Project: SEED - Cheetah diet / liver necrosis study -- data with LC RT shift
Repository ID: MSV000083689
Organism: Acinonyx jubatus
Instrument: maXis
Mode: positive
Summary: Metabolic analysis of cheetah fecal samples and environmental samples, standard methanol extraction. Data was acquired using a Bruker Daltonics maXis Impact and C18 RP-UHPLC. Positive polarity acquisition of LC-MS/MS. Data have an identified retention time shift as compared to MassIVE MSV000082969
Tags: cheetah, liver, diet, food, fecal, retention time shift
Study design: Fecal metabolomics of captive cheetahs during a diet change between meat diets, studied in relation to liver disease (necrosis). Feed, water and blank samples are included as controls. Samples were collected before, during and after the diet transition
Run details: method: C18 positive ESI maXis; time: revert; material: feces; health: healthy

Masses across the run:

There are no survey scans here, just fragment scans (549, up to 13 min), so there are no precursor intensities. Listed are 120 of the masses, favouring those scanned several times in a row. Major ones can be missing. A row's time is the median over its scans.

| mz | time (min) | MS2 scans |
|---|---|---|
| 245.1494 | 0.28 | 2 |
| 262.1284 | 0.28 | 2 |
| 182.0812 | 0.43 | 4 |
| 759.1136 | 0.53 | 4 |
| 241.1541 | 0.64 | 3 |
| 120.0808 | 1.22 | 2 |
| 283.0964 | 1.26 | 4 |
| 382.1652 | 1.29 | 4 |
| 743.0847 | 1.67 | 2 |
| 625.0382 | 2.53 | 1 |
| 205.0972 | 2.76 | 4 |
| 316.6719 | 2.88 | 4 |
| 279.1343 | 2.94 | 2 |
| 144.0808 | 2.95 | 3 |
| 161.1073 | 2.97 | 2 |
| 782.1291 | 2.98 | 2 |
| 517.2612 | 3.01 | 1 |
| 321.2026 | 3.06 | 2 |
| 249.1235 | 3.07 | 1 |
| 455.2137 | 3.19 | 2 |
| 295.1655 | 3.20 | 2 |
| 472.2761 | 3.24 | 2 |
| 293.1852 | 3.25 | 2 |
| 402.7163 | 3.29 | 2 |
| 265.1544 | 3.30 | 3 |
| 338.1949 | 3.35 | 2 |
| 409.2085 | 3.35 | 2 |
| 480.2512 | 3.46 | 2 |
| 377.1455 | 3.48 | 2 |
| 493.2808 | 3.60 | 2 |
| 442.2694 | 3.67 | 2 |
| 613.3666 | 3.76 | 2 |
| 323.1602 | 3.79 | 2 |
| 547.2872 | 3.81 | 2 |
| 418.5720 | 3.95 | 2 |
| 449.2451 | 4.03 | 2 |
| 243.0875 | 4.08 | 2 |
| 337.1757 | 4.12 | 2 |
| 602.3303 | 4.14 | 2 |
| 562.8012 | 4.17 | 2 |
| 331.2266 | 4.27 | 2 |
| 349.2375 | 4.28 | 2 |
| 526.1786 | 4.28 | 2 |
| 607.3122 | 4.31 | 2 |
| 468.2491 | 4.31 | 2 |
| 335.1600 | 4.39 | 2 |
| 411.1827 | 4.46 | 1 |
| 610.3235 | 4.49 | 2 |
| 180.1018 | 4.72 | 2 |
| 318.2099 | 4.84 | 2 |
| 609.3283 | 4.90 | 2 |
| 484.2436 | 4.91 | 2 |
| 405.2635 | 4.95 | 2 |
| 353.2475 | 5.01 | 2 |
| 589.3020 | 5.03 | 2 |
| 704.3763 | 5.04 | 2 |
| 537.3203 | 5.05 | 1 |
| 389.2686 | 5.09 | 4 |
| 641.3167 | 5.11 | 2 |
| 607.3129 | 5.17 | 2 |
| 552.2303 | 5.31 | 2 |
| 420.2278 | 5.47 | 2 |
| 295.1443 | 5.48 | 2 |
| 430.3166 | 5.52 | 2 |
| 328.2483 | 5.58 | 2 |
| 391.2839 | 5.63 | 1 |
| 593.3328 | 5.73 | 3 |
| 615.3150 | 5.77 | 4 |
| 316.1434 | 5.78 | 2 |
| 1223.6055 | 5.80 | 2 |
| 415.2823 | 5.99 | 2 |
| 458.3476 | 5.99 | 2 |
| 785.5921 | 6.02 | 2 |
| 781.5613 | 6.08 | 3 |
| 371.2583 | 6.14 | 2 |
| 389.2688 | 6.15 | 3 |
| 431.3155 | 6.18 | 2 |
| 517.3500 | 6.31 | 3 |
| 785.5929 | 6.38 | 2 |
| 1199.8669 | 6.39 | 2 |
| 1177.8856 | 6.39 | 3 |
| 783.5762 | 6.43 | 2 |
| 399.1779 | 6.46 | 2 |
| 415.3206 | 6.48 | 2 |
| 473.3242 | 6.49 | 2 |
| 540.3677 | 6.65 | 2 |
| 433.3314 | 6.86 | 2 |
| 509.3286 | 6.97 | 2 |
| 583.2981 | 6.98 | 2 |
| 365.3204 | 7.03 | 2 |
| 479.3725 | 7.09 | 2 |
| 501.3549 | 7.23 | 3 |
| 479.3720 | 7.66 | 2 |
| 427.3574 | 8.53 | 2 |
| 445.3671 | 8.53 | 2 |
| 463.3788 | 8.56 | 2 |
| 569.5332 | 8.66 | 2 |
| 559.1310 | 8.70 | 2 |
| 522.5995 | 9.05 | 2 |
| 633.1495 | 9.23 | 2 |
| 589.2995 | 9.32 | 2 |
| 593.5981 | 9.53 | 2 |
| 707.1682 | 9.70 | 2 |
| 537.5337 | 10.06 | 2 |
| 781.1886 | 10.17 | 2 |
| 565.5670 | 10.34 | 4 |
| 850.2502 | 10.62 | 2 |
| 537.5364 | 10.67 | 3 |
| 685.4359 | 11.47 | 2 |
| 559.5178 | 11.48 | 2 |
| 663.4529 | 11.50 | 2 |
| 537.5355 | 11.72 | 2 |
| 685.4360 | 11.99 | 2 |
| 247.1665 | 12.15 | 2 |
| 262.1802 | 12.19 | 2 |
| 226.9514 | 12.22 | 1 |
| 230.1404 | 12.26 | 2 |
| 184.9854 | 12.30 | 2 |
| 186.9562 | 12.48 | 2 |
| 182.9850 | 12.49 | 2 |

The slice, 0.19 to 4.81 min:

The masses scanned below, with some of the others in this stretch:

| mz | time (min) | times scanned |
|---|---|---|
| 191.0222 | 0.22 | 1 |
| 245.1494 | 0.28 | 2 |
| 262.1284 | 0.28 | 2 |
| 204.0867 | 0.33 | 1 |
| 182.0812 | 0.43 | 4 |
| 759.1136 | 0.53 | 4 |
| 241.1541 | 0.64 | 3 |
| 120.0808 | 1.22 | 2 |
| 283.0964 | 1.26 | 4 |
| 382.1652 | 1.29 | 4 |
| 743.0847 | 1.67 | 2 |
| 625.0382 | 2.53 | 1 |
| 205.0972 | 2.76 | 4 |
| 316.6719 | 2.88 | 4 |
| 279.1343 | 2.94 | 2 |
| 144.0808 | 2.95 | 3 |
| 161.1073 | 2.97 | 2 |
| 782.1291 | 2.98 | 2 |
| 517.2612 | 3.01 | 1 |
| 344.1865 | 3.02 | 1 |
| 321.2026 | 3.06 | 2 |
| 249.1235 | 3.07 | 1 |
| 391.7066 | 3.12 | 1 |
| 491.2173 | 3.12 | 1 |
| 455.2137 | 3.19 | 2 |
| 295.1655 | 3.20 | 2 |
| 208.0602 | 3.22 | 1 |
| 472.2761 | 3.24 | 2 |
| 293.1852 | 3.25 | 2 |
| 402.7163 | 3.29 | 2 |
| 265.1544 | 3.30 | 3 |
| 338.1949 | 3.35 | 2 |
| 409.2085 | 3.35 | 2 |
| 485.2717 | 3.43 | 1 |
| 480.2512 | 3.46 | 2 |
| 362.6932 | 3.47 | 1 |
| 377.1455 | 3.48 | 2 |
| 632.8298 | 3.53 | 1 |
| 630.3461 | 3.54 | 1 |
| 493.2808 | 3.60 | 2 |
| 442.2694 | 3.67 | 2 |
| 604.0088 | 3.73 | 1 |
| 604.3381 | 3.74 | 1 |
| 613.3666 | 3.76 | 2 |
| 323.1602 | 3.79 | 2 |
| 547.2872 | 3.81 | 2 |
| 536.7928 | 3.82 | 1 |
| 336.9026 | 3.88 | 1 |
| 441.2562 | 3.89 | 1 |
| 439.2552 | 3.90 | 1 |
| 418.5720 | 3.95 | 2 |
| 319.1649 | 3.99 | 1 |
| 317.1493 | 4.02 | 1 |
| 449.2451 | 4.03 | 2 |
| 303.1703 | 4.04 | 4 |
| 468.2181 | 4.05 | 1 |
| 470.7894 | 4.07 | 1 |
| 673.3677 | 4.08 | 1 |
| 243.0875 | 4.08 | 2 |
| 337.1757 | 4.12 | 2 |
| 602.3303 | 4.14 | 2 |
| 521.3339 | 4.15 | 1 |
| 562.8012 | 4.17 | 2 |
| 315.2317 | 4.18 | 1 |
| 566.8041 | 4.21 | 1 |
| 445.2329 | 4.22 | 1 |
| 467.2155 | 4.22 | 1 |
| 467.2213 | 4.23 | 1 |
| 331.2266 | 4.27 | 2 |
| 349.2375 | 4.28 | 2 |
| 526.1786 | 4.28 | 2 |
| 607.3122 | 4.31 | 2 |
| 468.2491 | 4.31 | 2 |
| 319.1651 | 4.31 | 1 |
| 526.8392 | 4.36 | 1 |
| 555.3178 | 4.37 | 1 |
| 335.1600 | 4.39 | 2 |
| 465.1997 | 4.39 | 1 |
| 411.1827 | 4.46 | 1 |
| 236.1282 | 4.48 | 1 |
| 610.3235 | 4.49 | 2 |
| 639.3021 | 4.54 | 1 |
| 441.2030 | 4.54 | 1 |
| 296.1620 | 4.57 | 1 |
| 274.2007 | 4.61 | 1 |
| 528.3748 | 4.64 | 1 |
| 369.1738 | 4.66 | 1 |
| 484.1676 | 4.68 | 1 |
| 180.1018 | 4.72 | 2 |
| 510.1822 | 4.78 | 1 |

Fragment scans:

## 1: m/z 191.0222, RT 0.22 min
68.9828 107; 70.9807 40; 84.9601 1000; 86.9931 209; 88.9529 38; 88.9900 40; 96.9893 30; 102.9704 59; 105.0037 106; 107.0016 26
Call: Likely inorganic or metal-containing ion. A better scan would help confirm this. Estimated probability 0.75.

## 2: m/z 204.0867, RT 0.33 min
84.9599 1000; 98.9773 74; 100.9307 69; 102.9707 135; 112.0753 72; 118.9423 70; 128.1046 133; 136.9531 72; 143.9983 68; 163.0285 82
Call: Best ion formula, uncertain: C8H14NO5+. Another ion of the same compound would help confirm this. Much of the strong signal is not assigned to this ion.

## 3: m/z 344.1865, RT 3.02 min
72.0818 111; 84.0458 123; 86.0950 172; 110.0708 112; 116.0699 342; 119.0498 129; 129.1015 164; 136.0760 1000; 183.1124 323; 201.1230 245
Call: Low-mass fragments fit 136.0760 C8H10NO+, 110.0708 C5H8N3+. Possible markers: 136.0760 (tyrosine immonium).

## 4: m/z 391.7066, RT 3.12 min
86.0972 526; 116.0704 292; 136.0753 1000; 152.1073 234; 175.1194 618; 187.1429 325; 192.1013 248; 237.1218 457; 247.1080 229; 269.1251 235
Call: Low-mass fragments fit 152.1073 C9H14NO+, 136.0753 C8H10NO+, 116.0704 C5H10NO2+. Possible markers: 136.0753 (tyrosine immonium).

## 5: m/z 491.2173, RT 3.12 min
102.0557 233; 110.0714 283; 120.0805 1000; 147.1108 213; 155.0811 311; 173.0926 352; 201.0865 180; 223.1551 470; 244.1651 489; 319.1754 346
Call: Low-mass fragments fit 173.0926 C7H13N2O3+, 155.0811 C7H11N2O2+, 120.0805 C8H10N+, 110.0714 C5H8N3+. Possible markers: 120.0805 (phenylalanine immonium), 110.0714 (histidine immonium). Ranked ion formulas (unconfirmed): C20H35N4O8S+, score 0.10.

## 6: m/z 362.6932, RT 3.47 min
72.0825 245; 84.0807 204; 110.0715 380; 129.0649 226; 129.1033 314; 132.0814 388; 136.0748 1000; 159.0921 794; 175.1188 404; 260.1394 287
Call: Low-mass fragments fit 159.0921 C10H11N2+, 110.0715 C5H8N3+, 84.0807 C5H10N+. Possible markers: 159.0921 (tryptophan immonium), 110.0715 (histidine immonium), 84.0807 (lysine or pipecolate immonium).

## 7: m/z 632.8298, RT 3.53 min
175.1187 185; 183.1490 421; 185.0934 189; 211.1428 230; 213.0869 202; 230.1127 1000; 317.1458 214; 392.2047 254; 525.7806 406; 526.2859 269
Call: No confident match or formula.

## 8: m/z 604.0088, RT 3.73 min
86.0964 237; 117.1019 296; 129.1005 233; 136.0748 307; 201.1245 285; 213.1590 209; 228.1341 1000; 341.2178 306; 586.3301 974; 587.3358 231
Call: Low-mass fragments fit 117.1019 C5H13N2O+, 86.0964 C5H12N+. Possible markers: 86.0964 (leucine or isoleucine immonium).

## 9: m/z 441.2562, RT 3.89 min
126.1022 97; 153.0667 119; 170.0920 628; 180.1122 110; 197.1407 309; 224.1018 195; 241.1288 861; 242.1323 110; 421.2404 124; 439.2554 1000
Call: Low-mass fragments fit 170.0920 C7H12N3O2+, 126.1022 C6H12N3+.

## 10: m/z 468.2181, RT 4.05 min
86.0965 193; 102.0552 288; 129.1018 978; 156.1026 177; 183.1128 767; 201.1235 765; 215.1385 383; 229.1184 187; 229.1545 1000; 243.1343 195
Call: Low-mass fragments fit 129.1018 C6H13N2O+, 102.0552 C4H8NO2+, 86.0965 C5H12N+. Possible markers: 86.0965 (leucine or isoleucine immonium). Ranked ion formulas (unconfirmed): C18H34N3O11+, score 0.31.

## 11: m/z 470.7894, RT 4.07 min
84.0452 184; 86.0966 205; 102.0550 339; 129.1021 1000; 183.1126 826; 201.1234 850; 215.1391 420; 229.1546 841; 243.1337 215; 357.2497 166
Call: Low-mass fragments fit 129.1021 C6H13N2O+, 102.0550 C4H8NO2+, 86.0966 C5H12N+. Possible markers: 86.0966 (leucine or isoleucine immonium).

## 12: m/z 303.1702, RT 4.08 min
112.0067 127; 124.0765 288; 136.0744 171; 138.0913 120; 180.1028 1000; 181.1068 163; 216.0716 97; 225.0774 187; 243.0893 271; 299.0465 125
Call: Likely formula C17H22N2O3 ([M+H]+, ion C17H23N2O3+). Estimated probability 0.84.
Annotated peaks:
- 243.0893: C14H13NO3+•
- 180.1028: C10H14NO2+
- 138.0913: C8H12NO+
- 124.0765: C7H10NO+

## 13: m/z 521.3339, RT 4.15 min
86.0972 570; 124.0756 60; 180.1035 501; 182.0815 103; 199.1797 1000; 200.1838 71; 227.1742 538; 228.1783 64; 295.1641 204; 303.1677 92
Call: Likely formula C27H44N4O6 ([M+H]+, ion C27H45N4O6+). A better scan would help confirm this. Estimated probability 0.74.
Annotated peaks:
- 199.1797: C11H23N2O+
- 182.0815: C9H12NO3+
- 124.0756: C7H10NO+
- 86.0972: C5H12N+

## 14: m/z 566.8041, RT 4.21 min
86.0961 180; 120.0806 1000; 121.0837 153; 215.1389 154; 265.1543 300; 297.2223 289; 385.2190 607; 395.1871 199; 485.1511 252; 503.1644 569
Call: Low-mass fragments fit 120.0806 C8H10N+, 86.0961 C5H12N+. Possible markers: 120.0806 (phenylalanine immonium), 86.0961 (leucine or isoleucine immonium).

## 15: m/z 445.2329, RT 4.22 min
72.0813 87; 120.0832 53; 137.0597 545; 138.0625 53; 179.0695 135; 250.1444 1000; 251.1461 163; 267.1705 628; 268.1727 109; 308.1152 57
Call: [M+H]+ of C24H32N2O6; best candidate, uncertain: JBIR-94, COc1cc(CCC(=O)NCCCCNC(=O)CCc2ccc(O)c(OC)c2)ccc1O. Estimated probability 0.65. Class: Phenols.
Annotated peaks:
- 267.1705: C14H23N2O3+
- 250.1444: C14H20NO3+
- 179.0695: C10H11O3+
- 137.0597: C8H9O2+
- 72.0813: C4H10N+
Candidates for C24H32N2O6 [M+H]+, with the chance of each:
- 0.65 JBIR-94, COc1cc(CCC(=O)NCCCCNC(=O)CCc2ccc(O)c(OC)c2)ccc1O
- 0.35 not listed

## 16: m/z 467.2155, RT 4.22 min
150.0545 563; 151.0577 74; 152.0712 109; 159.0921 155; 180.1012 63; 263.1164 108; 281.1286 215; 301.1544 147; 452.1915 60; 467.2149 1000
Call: Comes out with scan 15, and together they fit one molecule, C24H32N2O6, as [M+H]+ there and [M+Na]+ here. Without that clue: Low-mass fragments fit 159.0921 C10H11N2+, 152.0712 C8H10NO2+. Possible markers: 159.0921 (tryptophan immonium).

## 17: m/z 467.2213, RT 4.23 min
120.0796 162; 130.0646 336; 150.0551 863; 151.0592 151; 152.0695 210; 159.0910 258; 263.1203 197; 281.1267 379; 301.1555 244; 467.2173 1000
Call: Low-mass fragments fit 130.0646 C9H8N+. Possible markers: 130.0646 (indole methylene).

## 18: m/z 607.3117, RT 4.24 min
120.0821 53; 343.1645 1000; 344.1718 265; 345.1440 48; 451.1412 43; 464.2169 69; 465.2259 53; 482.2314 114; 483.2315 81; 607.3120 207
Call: Likely formula C33H42N4O7 ([M+H]+, ion C33H43N4O7+). Estimated probability 0.82. Class: Tetrapyrroles and derivatives.
Annotated peaks:
- 607.3120: C33H43N4O7+ (precursor)
- 482.2314: C31H32NO4+
- 464.2169: C26H30N3O5+
- 345.1440: C18H21N2O5+
- 343.1645: C19H23N2O4+

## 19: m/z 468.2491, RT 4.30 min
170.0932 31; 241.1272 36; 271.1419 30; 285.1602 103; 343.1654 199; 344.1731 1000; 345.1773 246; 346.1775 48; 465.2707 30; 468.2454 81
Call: Ion formula C26H34N3O5+; adduct and structure open. Possibly formed in the source. Estimated probability 0.93.
Annotated peaks:
- 468.2454: C26H34N3O5+ (precursor)
- 344.1731: C19H24N2O4+•
- 343.1654: C19H23N2O4+
- 285.1602: C17H21N2O2+

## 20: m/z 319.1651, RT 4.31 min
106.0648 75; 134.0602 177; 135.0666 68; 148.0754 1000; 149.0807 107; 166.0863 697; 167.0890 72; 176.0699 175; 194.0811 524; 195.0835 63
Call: Likely formula C17H22N2O4 ([M+H]+, ion C17H23N2O4+). Estimated probability 0.88.
Annotated peaks:
- 194.0811: C10H12NO3+
- 176.0699: C10H10NO2+
- 166.0863: C9H12NO2+
- 148.0754: C9H10NO+
- 134.0602: C8H8NO+
- 106.0648: C7H8N+

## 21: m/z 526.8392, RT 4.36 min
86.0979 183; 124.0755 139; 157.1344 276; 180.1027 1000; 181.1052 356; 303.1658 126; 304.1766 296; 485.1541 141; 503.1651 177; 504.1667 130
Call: Low-mass fragments fit 124.0755 C7H10NO+.

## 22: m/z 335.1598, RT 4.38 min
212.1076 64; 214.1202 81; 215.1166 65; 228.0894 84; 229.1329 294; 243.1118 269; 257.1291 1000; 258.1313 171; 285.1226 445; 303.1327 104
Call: Likely formula C17H22N2O5 ([M+H]+, ion C17H23N2O5+). Estimated probability 0.94.
Annotated peaks:
- 285.1226: C16H17N2O3+
- 257.1291: C15H17N2O2+
- 243.1118: C14H15N2O2+
- 229.1329: C14H17N2O+
- 212.1076: C14H14NO+

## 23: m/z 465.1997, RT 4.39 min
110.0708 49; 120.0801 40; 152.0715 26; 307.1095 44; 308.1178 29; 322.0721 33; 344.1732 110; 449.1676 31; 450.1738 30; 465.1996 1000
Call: Likely formula C24H30N2O6 ([M+Na]+, ion C24H30N2NaO6+). Estimated probability 0.86. Class: Cinnamic acids and derivatives. Another ion of the same compound would help confirm this.
Annotated peaks:
- 465.1996: C24H30N2NaO6+ (precursor)
- 449.1676: C23H26N2NaO6+
- 344.1732: C19H24N2O4+•
- 152.0715: C8H10NO2+
- 120.0801: C8H10N+

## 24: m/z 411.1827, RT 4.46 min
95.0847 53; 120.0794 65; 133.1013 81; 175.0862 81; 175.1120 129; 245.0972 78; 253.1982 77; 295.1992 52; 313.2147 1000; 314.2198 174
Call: Best ion formula, uncertain: C21H31O6S+. A better scan would help confirm this.

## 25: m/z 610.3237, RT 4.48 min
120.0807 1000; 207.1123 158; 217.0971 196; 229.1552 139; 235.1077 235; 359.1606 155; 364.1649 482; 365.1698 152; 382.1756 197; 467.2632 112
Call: Likely formula C32H43N5O7 ([M+H]+, ion C32H44N5O7+). Estimated probability 0.99. Class: Polypeptides.
Annotated peaks:
- 467.2632: C23H37N3O7+•
- 382.1756: C21H24N3O4+
- 364.1649: C21H22N3O3+
- 359.1606: C19H23N2O5+
- 235.1077: C12H15N2O3+
- 229.1552: C11H21N2O3+
- 217.0971: C12H13N2O2+
- 207.1123: C11H15N2O2+
- 120.0807: C8H10N+
Candidates for C32H43N5O7 [M+H]+, with the chance of each:
- 0.14 CC(C)CC(NC(=O)C(Cc1ccccc1)NC(=O)C(CO)NC(=O)C(N)Cc1ccccc1)C(=O)N1CCCC1C(=O)O (in silico)
- 0.10 CCC(C)C(NC(=O)C(Cc1ccccc1)NC(=O)C(CO)NC(=O)C(N)Cc1ccccc1)C(=O)N1CCCC1C(=O)O (in silico)
- 0.76 not listed

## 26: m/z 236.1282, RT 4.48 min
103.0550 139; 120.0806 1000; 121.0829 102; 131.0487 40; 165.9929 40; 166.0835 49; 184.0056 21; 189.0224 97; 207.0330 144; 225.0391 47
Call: Probably not a sample metabolite as such: calcium adduct ion, CaC8H21N4Na+. A better scan would help confirm this. Estimated probability 0.80.

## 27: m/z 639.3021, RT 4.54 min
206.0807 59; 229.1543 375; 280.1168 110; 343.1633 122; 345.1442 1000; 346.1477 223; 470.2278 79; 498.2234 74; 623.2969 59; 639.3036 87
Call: Likely formula C33H42N4O9 ([M+H]+, ion C33H43N4O9+). Estimated probability 0.72. Class: Tetrapyrroles and derivatives. A better scan would help confirm this.
Annotated peaks:
- 639.3036: C33H43N4O9+ (precursor)
- 498.2234: C26H32N3O7+
- 470.2278: C25H32N3O6+
- 345.1442: C18H21N2O5+
- 343.1633: C16H25NO7+•
- 280.1168: C12H16N4O4+•
- 229.1543: C11H21N2O3+
- 206.0807: C11H12NO3+

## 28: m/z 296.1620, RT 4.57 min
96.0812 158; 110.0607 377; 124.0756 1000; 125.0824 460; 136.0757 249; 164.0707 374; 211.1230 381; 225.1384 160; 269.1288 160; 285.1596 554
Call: Low-mass fragments fit 136.0757 C8H10NO+, 125.0824 C5H9N4+, 124.0756 C7H10NO+, 96.0812 C6H10N+. Possible markers: 136.0757 (tyrosine immonium).

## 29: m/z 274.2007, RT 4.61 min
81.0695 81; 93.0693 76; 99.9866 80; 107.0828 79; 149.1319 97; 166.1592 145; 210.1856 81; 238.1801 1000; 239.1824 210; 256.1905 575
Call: [M+H]+ of C14H27NO4; a weak lead is O=C(O)CCCCCCCCCCC(=O)NCCO or something close to it. Estimated probability 0.60.
Annotated peaks:
- 256.1905: C14H26NO3+
- 238.1801: C14H24NO2+
- 210.1856: C13H24NO+
- 166.1592: C11H20N+
- 149.1319: C11H17+
- 93.0693: C7H9+
- 81.0695: C6H9+

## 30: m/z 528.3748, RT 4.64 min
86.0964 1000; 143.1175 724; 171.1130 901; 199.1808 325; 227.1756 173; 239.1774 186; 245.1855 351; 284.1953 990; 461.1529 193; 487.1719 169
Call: Low-mass fragments fit 171.1130 C8H15N2O2+, 143.1175 C7H15N2O+, 86.0964 C5H12N+. Possible markers: 86.0964 (leucine or isoleucine immonium).

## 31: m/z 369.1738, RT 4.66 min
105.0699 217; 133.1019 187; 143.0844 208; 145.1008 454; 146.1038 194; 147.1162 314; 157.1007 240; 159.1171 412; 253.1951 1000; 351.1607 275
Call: Ion formula C19H29O5S+; adduct and structure open. Estimated probability 0.99. Class: Steroids and steroid derivatives.
Annotated peaks:
- 159.1171: C12H15+
- 157.1007: C12H13+
- 147.1162: C11H15+
- 145.1008: C11H13+
- 133.1019: C10H13+
- 105.0699: C8H9+

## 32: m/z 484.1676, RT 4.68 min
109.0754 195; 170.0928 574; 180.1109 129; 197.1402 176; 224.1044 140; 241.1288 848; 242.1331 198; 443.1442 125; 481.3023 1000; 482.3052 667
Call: Low-mass fragments fit 170.0928 C7H12N3O2+.

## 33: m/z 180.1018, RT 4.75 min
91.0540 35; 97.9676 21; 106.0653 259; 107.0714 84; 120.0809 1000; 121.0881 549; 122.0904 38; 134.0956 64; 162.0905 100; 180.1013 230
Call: Likely formula C10H13NO2 ([M+H]+, ion C10H14NO2+). Estimated probability 0.80. Class: Pyridines and derivatives.
Annotated peaks:
- 180.1013: C10H14NO2+ (precursor)
- 162.0905: C10H12NO+
- 134.0956: C9H12N+
- 121.0881: C8H11N+•
- 120.0809: C8H10N+
- 106.0653: C7H8N+

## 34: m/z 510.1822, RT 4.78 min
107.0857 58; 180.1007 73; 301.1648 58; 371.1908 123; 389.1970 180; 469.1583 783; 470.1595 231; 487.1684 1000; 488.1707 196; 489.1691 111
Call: Low-mass fragments fit 107.0857 C8H11+.

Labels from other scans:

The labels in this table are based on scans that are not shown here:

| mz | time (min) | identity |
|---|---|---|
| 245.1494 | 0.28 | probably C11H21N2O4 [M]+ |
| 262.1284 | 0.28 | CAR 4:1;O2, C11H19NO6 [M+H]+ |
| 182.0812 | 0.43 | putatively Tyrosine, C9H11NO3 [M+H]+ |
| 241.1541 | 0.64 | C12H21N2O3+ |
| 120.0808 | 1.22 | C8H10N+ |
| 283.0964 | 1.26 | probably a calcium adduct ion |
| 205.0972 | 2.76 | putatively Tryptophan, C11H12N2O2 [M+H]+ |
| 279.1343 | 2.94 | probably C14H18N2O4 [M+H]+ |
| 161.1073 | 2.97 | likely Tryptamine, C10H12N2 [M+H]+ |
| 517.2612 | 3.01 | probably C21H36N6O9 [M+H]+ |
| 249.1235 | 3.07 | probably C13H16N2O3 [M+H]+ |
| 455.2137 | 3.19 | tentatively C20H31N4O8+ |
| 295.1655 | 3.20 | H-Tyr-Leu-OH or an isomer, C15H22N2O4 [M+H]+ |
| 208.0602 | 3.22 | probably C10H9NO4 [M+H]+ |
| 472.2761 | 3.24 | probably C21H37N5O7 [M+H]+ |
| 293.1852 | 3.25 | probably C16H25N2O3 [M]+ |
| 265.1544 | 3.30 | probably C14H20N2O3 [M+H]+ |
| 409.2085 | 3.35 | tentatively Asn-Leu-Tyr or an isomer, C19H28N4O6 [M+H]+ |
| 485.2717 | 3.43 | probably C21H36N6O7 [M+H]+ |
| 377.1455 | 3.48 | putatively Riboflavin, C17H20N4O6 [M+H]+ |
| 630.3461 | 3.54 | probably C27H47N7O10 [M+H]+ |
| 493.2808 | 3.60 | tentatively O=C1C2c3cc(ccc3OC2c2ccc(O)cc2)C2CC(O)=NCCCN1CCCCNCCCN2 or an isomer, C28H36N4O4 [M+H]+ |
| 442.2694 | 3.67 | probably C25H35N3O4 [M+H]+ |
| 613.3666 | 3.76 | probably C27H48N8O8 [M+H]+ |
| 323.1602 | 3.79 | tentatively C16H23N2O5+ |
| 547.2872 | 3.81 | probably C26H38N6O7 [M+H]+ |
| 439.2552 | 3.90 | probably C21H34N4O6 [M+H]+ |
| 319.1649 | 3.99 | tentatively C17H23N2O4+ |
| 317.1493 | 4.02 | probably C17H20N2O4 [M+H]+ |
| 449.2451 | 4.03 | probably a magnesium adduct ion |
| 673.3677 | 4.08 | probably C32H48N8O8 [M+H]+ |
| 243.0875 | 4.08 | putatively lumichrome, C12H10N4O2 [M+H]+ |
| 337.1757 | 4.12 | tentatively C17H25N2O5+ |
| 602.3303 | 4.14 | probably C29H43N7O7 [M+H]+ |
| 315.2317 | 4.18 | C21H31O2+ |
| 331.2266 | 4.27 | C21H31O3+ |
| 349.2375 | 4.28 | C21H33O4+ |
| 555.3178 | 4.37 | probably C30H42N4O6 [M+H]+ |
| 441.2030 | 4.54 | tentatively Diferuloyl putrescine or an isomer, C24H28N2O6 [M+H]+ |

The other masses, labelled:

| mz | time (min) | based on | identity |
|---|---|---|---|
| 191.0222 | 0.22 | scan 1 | probably an inorganic or metal-containing ion |
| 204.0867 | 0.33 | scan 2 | tentatively C8H14NO5+ (the spectrum may be mixed) |
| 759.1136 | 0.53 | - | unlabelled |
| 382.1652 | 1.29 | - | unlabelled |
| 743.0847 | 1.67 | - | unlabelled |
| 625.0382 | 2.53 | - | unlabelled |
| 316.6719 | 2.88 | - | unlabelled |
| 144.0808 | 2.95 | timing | probably [M+H-NH3]+ of the molecule that gives 161.1073 (likely Tryptamine) |
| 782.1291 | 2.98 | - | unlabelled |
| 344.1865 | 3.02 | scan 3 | unlabelled |
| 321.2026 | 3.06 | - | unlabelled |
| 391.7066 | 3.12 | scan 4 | unlabelled |
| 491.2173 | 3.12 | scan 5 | unlabelled |
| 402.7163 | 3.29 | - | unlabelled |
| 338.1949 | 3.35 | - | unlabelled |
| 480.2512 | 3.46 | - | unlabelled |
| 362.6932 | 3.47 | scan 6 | unlabelled |
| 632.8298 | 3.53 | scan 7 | unlabelled |
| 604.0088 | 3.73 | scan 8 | unlabelled |
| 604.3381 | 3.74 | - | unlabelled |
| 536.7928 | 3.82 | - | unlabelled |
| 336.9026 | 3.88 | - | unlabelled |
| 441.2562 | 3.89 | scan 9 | unlabelled |
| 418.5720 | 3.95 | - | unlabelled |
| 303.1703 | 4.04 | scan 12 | probably C17H22N2O3 [M+H]+ |
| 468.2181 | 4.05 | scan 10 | unlabelled |
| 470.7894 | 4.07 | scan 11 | unlabelled |
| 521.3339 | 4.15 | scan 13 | probably C27H44N4O6 [M+H]+ |
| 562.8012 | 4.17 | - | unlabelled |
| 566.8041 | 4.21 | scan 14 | unlabelled |
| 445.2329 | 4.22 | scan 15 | tentatively JBIR-94, C24H32N2O6 [M+H]+ |
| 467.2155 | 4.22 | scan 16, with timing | probably [M+Na]+ of the molecule that gives 445.2329 (tentatively JBIR-94) |
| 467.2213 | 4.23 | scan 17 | unlabelled |
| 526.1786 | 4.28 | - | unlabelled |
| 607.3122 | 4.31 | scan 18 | probably C33H42N4O7 [M+H]+ |
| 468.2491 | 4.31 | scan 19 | probably C26H34N3O5+ |
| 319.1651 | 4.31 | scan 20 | probably C17H22N2O4 [M+H]+ |
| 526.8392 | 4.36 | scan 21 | unlabelled |
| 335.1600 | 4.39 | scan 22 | probably C17H22N2O5 [M+H]+ |
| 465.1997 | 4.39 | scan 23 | probably C24H30N2O6 [M+Na]+ |
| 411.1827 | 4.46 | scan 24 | tentatively C21H31O6S+ |
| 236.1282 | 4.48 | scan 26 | probably a calcium adduct ion |
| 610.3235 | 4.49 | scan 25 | probably C32H43N5O7 [M+H]+ |
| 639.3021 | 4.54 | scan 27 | probably C33H42N4O9 [M+H]+ |
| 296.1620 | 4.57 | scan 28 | unlabelled |
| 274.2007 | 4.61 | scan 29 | tentatively O=C(O)CCCCCCCCCCC(=O)NCCO or an isomer, C14H27NO4 [M+H]+ |
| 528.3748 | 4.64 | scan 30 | unlabelled |
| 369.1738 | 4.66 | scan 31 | C19H29O5S+ |
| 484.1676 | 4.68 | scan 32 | unlabelled |
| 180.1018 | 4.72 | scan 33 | probably C10H13NO2 [M+H]+ |
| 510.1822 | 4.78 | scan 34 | unlabelled |

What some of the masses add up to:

- At 2.97 min, 2 masses probably come from one molecule, likely Tryptamine (C10H12N2): 161.1073 [M+H]+ and 144.0808 [M+H-NH3]+.
- At 4.22 min, 2 masses probably come from one molecule, tentatively JBIR-94 (C24H32N2O6): 445.2329 [M+H]+ and 467.2155 [M+Na]+.